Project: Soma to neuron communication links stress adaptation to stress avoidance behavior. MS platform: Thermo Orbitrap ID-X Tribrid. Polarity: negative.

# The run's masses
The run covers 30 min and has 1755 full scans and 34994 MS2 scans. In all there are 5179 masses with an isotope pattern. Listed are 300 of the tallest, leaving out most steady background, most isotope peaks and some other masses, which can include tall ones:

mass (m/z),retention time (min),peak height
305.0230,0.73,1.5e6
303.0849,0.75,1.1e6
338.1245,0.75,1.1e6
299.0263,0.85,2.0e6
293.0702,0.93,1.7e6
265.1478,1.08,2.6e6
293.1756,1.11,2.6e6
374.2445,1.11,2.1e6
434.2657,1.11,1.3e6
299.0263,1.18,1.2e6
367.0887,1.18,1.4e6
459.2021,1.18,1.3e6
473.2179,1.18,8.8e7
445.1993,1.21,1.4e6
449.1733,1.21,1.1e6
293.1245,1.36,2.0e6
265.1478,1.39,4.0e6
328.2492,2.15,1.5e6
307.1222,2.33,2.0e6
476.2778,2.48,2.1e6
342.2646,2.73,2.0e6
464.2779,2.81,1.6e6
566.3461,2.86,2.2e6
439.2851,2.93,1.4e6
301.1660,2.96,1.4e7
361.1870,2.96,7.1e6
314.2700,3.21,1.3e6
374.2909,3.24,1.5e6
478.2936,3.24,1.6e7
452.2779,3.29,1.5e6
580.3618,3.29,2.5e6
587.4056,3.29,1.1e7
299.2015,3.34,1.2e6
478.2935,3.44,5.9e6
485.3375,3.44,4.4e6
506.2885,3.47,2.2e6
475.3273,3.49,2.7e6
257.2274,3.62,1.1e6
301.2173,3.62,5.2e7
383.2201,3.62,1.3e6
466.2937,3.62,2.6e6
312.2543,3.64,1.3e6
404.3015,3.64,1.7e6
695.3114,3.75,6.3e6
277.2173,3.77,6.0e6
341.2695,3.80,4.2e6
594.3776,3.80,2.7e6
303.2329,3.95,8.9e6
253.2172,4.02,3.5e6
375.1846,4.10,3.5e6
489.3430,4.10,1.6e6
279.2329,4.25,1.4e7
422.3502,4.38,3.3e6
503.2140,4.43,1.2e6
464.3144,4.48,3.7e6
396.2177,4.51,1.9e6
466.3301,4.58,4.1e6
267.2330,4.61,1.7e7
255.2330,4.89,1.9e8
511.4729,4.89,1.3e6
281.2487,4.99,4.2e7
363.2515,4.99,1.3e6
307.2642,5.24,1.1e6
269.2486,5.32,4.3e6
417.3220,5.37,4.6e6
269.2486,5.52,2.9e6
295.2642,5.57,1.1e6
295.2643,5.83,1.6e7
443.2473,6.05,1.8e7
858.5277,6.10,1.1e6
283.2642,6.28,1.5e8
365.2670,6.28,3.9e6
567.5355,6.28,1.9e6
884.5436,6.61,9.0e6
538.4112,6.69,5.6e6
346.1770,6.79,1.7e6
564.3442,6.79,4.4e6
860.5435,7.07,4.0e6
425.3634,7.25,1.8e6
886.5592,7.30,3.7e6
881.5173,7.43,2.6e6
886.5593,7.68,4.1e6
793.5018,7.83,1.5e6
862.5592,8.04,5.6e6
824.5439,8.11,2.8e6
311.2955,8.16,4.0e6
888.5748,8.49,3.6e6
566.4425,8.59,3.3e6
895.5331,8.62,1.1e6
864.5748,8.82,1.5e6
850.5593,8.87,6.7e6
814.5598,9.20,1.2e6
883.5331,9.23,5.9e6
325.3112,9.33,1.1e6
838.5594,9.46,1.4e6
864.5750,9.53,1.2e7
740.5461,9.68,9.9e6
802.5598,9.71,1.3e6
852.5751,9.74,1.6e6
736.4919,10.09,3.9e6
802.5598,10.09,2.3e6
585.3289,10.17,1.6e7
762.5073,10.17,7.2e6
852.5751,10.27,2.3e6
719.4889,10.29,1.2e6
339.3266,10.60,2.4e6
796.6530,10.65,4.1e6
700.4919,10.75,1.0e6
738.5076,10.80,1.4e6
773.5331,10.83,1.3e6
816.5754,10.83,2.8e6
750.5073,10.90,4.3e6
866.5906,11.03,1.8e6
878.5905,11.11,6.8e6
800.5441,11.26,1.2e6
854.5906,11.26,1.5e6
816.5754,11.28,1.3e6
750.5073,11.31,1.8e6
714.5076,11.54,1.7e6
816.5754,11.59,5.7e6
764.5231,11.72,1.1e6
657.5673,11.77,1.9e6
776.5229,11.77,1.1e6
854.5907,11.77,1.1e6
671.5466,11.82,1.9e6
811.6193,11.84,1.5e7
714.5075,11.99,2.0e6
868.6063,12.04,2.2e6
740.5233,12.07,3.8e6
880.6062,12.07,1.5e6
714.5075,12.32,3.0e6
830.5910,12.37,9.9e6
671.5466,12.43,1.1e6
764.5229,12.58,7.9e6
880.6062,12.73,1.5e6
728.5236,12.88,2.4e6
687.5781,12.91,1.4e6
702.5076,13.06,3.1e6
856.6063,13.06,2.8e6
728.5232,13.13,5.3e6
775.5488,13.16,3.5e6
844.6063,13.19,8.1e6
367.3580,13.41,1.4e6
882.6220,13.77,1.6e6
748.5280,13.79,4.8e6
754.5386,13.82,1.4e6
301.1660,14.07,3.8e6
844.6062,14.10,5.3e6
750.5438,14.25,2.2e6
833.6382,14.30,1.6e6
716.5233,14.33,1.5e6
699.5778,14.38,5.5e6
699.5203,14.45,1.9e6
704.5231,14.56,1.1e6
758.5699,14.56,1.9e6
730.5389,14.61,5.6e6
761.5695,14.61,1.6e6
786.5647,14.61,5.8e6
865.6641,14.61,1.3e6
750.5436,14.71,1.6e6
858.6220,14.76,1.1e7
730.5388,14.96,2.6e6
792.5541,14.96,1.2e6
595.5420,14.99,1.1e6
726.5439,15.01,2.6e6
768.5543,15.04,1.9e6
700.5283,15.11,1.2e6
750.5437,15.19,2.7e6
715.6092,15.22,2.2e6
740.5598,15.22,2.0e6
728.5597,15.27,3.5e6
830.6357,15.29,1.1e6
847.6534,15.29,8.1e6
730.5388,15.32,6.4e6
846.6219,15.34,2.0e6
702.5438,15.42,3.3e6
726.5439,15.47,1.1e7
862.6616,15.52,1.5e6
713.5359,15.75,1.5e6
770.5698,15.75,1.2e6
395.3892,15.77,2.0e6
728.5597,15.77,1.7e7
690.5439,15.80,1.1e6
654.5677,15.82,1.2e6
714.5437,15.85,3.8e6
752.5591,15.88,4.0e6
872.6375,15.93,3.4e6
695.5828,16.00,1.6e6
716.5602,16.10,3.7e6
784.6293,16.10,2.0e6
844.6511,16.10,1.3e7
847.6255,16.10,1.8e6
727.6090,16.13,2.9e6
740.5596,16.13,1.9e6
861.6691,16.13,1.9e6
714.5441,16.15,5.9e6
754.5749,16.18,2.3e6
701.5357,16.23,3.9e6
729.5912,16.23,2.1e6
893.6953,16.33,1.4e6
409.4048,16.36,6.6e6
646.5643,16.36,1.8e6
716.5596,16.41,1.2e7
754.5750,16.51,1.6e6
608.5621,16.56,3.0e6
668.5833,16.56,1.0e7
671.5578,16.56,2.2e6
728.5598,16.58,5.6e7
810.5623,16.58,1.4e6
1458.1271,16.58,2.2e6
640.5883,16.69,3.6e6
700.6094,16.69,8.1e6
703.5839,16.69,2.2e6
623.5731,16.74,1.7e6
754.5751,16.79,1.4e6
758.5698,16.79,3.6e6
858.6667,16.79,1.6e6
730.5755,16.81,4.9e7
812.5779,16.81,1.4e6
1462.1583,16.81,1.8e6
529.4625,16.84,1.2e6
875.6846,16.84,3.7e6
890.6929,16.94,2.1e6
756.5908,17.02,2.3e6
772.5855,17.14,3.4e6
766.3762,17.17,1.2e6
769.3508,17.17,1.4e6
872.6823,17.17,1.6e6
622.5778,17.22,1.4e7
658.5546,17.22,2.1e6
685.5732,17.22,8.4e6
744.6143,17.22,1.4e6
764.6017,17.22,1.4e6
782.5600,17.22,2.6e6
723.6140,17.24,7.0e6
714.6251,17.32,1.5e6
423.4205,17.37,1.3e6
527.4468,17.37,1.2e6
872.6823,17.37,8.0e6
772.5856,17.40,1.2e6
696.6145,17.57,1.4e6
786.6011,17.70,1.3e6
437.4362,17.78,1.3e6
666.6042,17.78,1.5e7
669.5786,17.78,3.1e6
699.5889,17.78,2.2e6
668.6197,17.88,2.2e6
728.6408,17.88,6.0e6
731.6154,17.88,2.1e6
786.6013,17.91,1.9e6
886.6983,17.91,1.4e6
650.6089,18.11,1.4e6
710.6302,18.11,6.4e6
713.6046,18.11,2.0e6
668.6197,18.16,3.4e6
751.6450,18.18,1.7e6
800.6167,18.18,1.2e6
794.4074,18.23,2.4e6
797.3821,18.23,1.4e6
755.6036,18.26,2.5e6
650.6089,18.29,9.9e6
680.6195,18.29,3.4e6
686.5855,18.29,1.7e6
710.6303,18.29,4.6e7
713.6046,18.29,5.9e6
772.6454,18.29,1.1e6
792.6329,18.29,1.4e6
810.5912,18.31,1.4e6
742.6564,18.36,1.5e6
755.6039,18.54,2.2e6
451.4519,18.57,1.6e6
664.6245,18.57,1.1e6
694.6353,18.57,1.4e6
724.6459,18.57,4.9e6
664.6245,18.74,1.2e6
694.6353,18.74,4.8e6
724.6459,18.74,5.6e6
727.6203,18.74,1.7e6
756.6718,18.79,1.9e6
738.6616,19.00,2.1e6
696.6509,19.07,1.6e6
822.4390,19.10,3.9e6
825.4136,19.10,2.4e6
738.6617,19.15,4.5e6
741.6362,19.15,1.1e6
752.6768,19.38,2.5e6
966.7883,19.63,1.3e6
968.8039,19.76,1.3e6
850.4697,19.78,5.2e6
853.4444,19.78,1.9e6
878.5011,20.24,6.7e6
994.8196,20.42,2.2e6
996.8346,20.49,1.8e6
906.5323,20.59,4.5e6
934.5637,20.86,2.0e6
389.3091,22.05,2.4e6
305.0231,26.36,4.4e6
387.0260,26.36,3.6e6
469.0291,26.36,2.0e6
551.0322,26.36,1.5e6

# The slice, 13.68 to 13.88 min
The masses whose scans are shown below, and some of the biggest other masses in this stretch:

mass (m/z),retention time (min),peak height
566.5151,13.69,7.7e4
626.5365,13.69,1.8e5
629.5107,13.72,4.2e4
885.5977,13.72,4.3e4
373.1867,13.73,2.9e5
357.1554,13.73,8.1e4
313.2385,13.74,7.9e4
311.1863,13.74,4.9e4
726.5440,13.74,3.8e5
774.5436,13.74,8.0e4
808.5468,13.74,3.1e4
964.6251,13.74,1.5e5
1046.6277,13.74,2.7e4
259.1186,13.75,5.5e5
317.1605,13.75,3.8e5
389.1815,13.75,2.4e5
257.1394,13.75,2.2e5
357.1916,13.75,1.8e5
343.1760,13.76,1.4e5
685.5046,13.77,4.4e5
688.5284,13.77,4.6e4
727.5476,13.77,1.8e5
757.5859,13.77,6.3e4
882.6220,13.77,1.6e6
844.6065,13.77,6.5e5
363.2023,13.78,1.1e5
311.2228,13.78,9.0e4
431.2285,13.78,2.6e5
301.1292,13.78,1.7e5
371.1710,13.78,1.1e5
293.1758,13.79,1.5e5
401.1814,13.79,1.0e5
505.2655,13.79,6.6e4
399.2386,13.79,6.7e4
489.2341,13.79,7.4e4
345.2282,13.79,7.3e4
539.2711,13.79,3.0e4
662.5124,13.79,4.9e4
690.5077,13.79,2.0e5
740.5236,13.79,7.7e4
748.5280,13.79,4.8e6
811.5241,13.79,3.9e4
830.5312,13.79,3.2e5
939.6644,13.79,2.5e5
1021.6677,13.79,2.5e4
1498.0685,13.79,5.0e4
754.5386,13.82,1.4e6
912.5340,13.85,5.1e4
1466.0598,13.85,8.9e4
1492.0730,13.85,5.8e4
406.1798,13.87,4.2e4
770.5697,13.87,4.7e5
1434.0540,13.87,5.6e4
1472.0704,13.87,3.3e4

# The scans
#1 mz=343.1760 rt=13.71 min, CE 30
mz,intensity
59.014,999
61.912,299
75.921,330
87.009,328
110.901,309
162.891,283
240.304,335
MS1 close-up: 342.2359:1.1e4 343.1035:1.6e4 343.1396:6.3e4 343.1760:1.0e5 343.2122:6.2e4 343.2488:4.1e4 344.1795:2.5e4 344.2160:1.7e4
Best ion formula, uncertain: C17H27O7-. The spectrum may be mixed.

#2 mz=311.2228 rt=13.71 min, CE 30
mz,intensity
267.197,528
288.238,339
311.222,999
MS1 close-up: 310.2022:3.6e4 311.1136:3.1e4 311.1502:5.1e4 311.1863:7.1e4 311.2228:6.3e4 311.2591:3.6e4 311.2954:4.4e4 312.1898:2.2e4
The ion is C18H31O4-. A better scan would help confirm this. (p = 0.91) The spectrum may be mixed.
Peak formulas, by exact mass: 311.222: C18H31O4- (precursor); 267.197: C16H27O3-

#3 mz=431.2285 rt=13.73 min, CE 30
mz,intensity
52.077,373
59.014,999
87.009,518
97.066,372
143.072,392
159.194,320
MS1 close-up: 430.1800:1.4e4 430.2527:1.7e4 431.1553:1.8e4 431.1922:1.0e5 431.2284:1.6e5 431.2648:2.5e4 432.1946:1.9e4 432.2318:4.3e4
Best ion formula, uncertain: C21H35O9-. (p = 0.85) The spectrum may be mixed.
Peak formulas, by exact mass: 143.072: C7H11O3-; 97.066: C6H9O-; 87.009: C3H3O3-; 59.014: C2H3O2-

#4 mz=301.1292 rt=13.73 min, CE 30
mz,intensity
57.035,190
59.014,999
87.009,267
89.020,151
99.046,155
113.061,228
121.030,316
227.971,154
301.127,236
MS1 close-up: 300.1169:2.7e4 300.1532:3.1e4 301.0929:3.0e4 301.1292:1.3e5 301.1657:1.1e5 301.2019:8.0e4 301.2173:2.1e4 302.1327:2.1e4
Best ion formula, uncertain: C14H21O7-. (p = 0.57) The spectrum may be mixed.
Peak formulas, by exact mass: 301.127: C14H21O7- (precursor); 121.030: C7H5O2-; 113.061: C6H9O2-; 99.046: C5H7O2-; 87.009: C3H3O3-; 59.014: C2H3O2-; 57.035: C3H5O-

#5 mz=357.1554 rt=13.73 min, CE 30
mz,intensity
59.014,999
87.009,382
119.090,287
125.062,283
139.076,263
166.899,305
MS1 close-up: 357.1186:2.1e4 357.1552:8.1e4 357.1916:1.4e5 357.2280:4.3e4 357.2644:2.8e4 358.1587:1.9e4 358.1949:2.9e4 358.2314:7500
Best ion formula, uncertain: C17H25O8-. A better scan would help confirm this. (p = 0.88) The spectrum may be mixed.
Peak formulas, by exact mass: 139.076: C8H11O2-; 125.062: C7H9O2-; 87.009: C3H3O3-; 59.014: C2H3O2-

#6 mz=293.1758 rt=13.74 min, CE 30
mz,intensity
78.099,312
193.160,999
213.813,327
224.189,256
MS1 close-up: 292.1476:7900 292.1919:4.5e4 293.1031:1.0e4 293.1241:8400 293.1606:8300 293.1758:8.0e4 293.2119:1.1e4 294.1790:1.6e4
C17H25O4-; most likely C17H26O4 as [M-H]-. No structure assigned. (p = 0.71).
Peak formulas, by exact mass: 193.160: C13H21O-

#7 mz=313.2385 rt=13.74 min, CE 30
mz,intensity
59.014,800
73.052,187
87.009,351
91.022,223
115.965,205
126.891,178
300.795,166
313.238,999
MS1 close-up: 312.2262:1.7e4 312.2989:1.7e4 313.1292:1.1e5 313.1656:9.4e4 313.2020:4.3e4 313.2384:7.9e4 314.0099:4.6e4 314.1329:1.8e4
The ion is C18H33O4-. A better scan would help confirm this. (p = 0.92) The spectrum may be mixed.
Peak formulas, by exact mass: 313.238: C18H33O4- (precursor); 87.009: C3H3O3-; 59.014: C2H3O2-

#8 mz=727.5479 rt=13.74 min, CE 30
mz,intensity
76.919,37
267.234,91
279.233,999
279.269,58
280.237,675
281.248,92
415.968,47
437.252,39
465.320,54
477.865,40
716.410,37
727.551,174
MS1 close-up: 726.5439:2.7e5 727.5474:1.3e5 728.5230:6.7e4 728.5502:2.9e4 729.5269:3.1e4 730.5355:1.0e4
[M-H]- of PE O-36:3, C41H78NO7P. What was isolated is the M+1 isotope of that ion. (p = 0.92)

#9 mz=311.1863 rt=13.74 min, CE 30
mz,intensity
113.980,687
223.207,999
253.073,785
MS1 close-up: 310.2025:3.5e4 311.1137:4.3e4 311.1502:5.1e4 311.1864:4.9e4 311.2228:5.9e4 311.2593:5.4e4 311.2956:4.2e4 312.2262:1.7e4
Best ion formula, uncertain: C17H27O5-. The spectrum may be mixed.

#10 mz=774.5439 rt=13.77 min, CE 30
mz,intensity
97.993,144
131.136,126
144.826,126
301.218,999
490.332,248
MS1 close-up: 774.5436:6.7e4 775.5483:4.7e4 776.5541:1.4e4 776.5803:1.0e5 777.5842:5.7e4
A weak lead: PE O-40:7, C45H78NO7P, [M-H]-. (p = 0.54).
Peak formulas, by exact mass: 490.332: C25H49NO6P-; 301.218: C20H29O2-

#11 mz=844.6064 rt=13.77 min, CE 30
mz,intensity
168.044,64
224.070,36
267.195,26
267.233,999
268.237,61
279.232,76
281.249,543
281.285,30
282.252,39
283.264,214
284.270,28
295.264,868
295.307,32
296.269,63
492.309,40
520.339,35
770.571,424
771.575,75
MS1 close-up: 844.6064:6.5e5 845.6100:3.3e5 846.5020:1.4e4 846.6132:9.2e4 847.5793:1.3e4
Level 3: PC 36:2 | C44H84NO8P | [M+CH3COO]-.
Peak formulas, by exact mass: 770.571: C43H81NO8P-; 492.309: C24H47NO7P-; 295.264: C19H35O2-; 283.264: C18H35O2-; 281.249: C18H33O2-; 279.232: C18H31O2-; 267.233: C17H31O2-; 168.044: C4H11NO4P-

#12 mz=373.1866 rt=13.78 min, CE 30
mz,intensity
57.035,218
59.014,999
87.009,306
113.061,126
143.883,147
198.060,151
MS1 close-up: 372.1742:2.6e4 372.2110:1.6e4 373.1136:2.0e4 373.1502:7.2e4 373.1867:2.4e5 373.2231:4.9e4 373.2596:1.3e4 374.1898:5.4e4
The ion is C18H29O8-. (p = 0.98).
Peak formulas, by exact mass: 113.061: C6H9O2-; 87.009: C3H3O3-; 59.014: C2H3O2-; 57.035: C3H5O-

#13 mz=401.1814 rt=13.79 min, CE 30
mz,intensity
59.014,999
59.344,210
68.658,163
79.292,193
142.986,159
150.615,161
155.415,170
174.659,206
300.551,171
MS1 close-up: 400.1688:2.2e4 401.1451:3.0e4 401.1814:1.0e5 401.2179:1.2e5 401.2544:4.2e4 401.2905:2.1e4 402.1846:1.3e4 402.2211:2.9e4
The ion is C19H29O9-. A better scan would help confirm this. Some main peaks are unassigned, so the spectrum may be mixed. The spectrum may be mixed.

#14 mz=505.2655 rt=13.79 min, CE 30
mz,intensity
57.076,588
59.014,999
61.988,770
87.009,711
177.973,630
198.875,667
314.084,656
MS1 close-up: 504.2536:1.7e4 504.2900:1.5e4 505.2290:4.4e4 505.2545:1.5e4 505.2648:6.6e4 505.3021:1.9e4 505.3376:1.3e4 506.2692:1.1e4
Best ion formula, uncertain: C24H41O11-. Another ion of the same compound would help confirm this. Some main peaks are unassigned, so the spectrum may be mixed. The spectrum may be mixed.

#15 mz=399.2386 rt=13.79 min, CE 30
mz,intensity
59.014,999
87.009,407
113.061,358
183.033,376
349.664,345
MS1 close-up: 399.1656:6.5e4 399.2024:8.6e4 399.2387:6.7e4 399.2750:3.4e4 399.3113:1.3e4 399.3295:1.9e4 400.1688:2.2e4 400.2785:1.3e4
The ion is C21H35O7-. (p = 0.93).
Peak formulas, by exact mass: 113.061: C6H9O2-; 87.009: C3H3O3-; 59.014: C2H3O2-

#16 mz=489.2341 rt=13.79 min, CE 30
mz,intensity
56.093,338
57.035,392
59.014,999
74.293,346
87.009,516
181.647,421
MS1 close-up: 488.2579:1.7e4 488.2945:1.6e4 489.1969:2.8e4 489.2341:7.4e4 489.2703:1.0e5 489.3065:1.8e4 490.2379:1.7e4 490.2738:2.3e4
Best ion formula, uncertain: C23H37O11-. A better scan would help confirm this. (p = 0.80) The spectrum may be mixed.
Peak formulas, by exact mass: 87.009: C3H3O3-; 59.014: C2H3O2-; 57.035: C3H5O-

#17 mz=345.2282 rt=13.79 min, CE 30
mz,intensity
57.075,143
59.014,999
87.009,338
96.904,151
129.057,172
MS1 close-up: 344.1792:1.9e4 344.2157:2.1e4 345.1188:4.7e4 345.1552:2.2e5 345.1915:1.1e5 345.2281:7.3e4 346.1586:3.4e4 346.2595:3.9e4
The ion is C18H33O6-. (p = 0.97).
Peak formulas, by exact mass: 129.057: C6H9O3-; 87.009: C3H3O3-; 59.014: C2H3O2-

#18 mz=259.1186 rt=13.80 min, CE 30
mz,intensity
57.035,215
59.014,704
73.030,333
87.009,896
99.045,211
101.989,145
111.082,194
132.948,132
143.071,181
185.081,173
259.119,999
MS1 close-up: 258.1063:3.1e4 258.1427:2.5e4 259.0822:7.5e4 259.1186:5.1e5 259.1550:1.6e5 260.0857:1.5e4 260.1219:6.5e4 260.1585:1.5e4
The ion is C12H19O6-. (p = 1.00).
Peak formulas, by exact mass: 259.119: C12H19O6- (precursor); 185.081: C9H13O4-; 143.071: C7H11O3-; 111.082: C7H11O-; 99.045: C5H7O2-; 87.009: C3H3O3-; 73.030: C3H5O2-; 59.014: C2H3O2-; 57.035: C3H5O-

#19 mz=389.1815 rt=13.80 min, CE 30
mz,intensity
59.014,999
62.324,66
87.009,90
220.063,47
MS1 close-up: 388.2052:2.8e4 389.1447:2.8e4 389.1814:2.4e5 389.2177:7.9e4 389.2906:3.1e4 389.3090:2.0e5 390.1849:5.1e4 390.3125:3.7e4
Best ion formula, uncertain: C18H29O9-. (p = 0.88) The spectrum may be mixed.
Peak formulas, by exact mass: 87.009: C3H3O3-; 59.014: C2H3O2-

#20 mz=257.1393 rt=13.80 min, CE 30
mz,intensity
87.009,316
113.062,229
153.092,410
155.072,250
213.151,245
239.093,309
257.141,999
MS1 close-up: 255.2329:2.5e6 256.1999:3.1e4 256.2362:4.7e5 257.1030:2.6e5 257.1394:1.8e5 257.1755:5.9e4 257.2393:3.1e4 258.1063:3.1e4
The ion is C13H21O5-. (p = 0.93).
Peak formulas, by exact mass: 257.141: C13H21O5- (precursor); 213.151: C12H21O3-; 155.072: C8H11O3-; 153.092: C9H13O2-; 113.062: C6H9O2-; 87.009: C3H3O3-

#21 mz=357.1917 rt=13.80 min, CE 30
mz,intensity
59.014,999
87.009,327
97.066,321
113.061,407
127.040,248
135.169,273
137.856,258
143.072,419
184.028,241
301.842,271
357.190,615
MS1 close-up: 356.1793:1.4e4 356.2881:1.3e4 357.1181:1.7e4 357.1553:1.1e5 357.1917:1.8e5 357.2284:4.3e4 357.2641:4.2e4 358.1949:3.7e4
The ion is C18H29O7-. (p = 0.99).
Peak formulas, by exact mass: 357.190: C18H29O7- (precursor); 143.072: C7H11O3-; 127.040: C6H7O3-; 113.061: C6H9O2-; 97.066: C6H9O-; 87.009: C3H3O3-; 59.014: C2H3O2-

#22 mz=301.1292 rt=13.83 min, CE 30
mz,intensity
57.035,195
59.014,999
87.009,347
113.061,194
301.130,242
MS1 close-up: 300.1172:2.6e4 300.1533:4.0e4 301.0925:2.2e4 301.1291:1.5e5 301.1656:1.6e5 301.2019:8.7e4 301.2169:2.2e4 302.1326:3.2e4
The ion is C14H21O7-. (p = 0.98).
Peak formulas, by exact mass: 301.130: C14H21O7- (precursor); 113.061: C6H9O2-; 87.009: C3H3O3-; 59.014: C2H3O2-; 57.035: C3H5O-

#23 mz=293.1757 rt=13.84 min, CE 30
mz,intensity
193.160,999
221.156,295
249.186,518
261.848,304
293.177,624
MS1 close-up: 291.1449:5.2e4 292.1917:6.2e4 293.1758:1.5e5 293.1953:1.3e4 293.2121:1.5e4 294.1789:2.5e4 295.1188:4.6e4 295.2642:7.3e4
C17H25O4-; most likely C17H26O4 as [M-H]-. No structure assigned. (p = 0.74).
Peak formulas, by exact mass: 293.177: C17H25O4- (precursor); 249.186: C16H25O2-; 193.160: C13H21O-

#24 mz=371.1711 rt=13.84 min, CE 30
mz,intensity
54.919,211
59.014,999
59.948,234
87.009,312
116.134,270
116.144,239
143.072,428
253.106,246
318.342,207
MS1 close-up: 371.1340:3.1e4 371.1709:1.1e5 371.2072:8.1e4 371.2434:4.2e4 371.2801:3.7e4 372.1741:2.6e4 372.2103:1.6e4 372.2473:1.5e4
The ion is C18H27O8-. A better scan would help confirm this. (p = 0.92) The spectrum may be mixed.
Peak formulas, by exact mass: 143.072: C7H11O3-; 87.009: C3H3O3-; 59.014: C2H3O2-

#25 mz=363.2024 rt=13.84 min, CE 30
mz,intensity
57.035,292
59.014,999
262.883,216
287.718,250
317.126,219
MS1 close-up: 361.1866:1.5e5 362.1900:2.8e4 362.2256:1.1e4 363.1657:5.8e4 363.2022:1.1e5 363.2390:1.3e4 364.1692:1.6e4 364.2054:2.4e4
Best ion formula, uncertain: C17H31O8-. (p = 0.54).
Peak formulas, by exact mass: 59.014: C2H3O2-; 57.035: C3H5O-

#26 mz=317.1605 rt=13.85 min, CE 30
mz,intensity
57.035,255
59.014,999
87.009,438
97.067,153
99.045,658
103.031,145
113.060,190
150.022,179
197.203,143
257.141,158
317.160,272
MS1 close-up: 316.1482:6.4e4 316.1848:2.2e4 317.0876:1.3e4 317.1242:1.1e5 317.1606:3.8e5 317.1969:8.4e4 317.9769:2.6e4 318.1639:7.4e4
The ion is C15H25O7-. (p = 0.92).
Peak formulas, by exact mass: 317.160: C15H25O7- (precursor); 113.060: C6H9O2-; 99.045: C5H7O2-; 97.067: C6H9O-; 87.009: C3H3O3-; 59.014: C2H3O2-; 57.035: C3H5O-

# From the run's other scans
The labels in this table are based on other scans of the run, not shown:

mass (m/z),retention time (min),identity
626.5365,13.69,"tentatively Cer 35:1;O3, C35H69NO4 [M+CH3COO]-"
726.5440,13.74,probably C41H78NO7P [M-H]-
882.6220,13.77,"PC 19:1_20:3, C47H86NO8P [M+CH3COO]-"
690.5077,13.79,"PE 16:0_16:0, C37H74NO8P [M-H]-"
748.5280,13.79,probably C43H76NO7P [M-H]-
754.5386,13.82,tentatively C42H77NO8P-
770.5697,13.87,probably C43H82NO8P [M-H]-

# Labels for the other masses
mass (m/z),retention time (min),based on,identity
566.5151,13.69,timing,probably [M-H]- of the molecule that gives 626.5365 (tentatively Cer 35:1;O3)
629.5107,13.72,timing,probably [M+NO3]- of the molecule that gives 626.5365 (tentatively Cer 35:1;O3)
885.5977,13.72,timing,probably [M+NO3]- of the molecule that gives 882.6220 (PC 19:1_20:3)
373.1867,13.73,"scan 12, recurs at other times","C18H29O8- (perhaps background, or a peak's tail)"
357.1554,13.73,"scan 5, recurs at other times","tentatively C17H25O8- (the spectrum may be mixed) (perhaps background, or a peak's tail)"
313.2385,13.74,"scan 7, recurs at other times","probably C18H33O4- (the spectrum may be mixed) (perhaps background, or a peak's tail)"
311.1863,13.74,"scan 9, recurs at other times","tentatively C17H27O5- (the spectrum may be mixed) (perhaps background, or a peak's tail)"
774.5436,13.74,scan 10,"tentatively PE O-40:7, C45H78NO7P [M-H]-"
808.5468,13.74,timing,probably [M-H+CH3COONa]- of the molecule that gives 726.5440 (C41H78NO7P)
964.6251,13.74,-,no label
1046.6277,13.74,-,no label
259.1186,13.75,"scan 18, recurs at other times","C12H19O6- (perhaps background, or a peak's tail)"
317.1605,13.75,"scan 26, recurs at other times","C15H25O7- (perhaps background, or a peak's tail)"
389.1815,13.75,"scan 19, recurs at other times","tentatively C18H29O9- (the spectrum may be mixed) (perhaps background, or a peak's tail)"
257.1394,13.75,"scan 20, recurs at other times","C13H21O5- (perhaps background, or a peak's tail)"
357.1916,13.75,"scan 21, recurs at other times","C18H29O7- (perhaps background, or a peak's tail)"
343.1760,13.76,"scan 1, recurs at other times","tentatively C17H27O7- (the spectrum may be mixed) (perhaps background, or a peak's tail)"
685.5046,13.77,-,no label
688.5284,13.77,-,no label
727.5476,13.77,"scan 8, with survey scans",probably an isotope peak of 726.5440
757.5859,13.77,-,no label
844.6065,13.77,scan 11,"PC 36:2, C44H84NO8P [M+CH3COO]-"
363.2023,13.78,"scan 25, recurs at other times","tentatively C17H31O8- (perhaps background, or a peak's tail)"
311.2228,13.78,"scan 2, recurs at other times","probably C18H31O4- (the spectrum may be mixed) (perhaps background, or a peak's tail)"
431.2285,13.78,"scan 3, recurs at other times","tentatively C21H35O9- (the spectrum may be mixed) (perhaps background, or a peak's tail)"
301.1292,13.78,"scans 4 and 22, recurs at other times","tentatively C14H21O7- (the spectrum may be mixed) (perhaps background, or a peak's tail)"
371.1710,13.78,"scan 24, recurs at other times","probably C18H27O8- (the spectrum may be mixed) (perhaps background, or a peak's tail)"
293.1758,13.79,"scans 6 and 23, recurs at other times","probably C17H26O4 [M-H]- (perhaps background, or a peak's tail)"
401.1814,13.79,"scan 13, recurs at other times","probably C19H29O9- (the spectrum may be mixed) (perhaps background, or a peak's tail)"
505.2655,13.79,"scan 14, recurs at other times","tentatively C24H41O11- (the spectrum may be mixed) (perhaps background, or a peak's tail)"
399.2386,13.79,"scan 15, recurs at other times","C21H35O7- (perhaps background, or a peak's tail)"
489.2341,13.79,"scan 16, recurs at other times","tentatively C23H37O11- (the spectrum may be mixed) (perhaps background, or a peak's tail)"
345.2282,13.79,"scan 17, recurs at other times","C18H33O6- (perhaps background, or a peak's tail)"
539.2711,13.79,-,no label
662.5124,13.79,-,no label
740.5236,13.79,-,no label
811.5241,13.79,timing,probably [M+NO3]- of the molecule that gives 748.5280 (C43H76NO7P)
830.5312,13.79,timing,probably [M-H+CH3COONa]- of the molecule that gives 748.5280 (C43H76NO7P)
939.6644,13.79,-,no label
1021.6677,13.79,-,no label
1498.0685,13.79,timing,probably [2M-H]- of the molecule that gives 748.5280 (C43H76NO7P)
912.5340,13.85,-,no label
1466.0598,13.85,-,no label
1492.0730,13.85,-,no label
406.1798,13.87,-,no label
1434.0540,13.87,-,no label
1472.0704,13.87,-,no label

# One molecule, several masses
- At 13.69 min, 3 masses probably come from one molecule, tentatively Cer 35:1;O3 (C35H69NO4): 626.5365 [M+CH3COO]-, 566.5151 [M-H]- and 629.5107 [M+NO3]-.
- At 13.74 min, 2 masses probably come from one molecule, C41H78NO7P: 726.5440 [M-H]- and 808.5468 [M-H+CH3COONa]-.
- At 13.77 min, 2 masses probably come from one molecule, PC 19:1_20:3 (C47H86NO8P): 882.6220 [M+CH3COO]- and 885.5977 [M+NO3]-.
- At 13.79 min, 4 masses probably come from one molecule, C43H76NO7P: 748.5280 [M-H]-, 811.5241 [M+NO3]-, 830.5312 [M-H+CH3COONa]- and 1498.0685 [2M-H]-.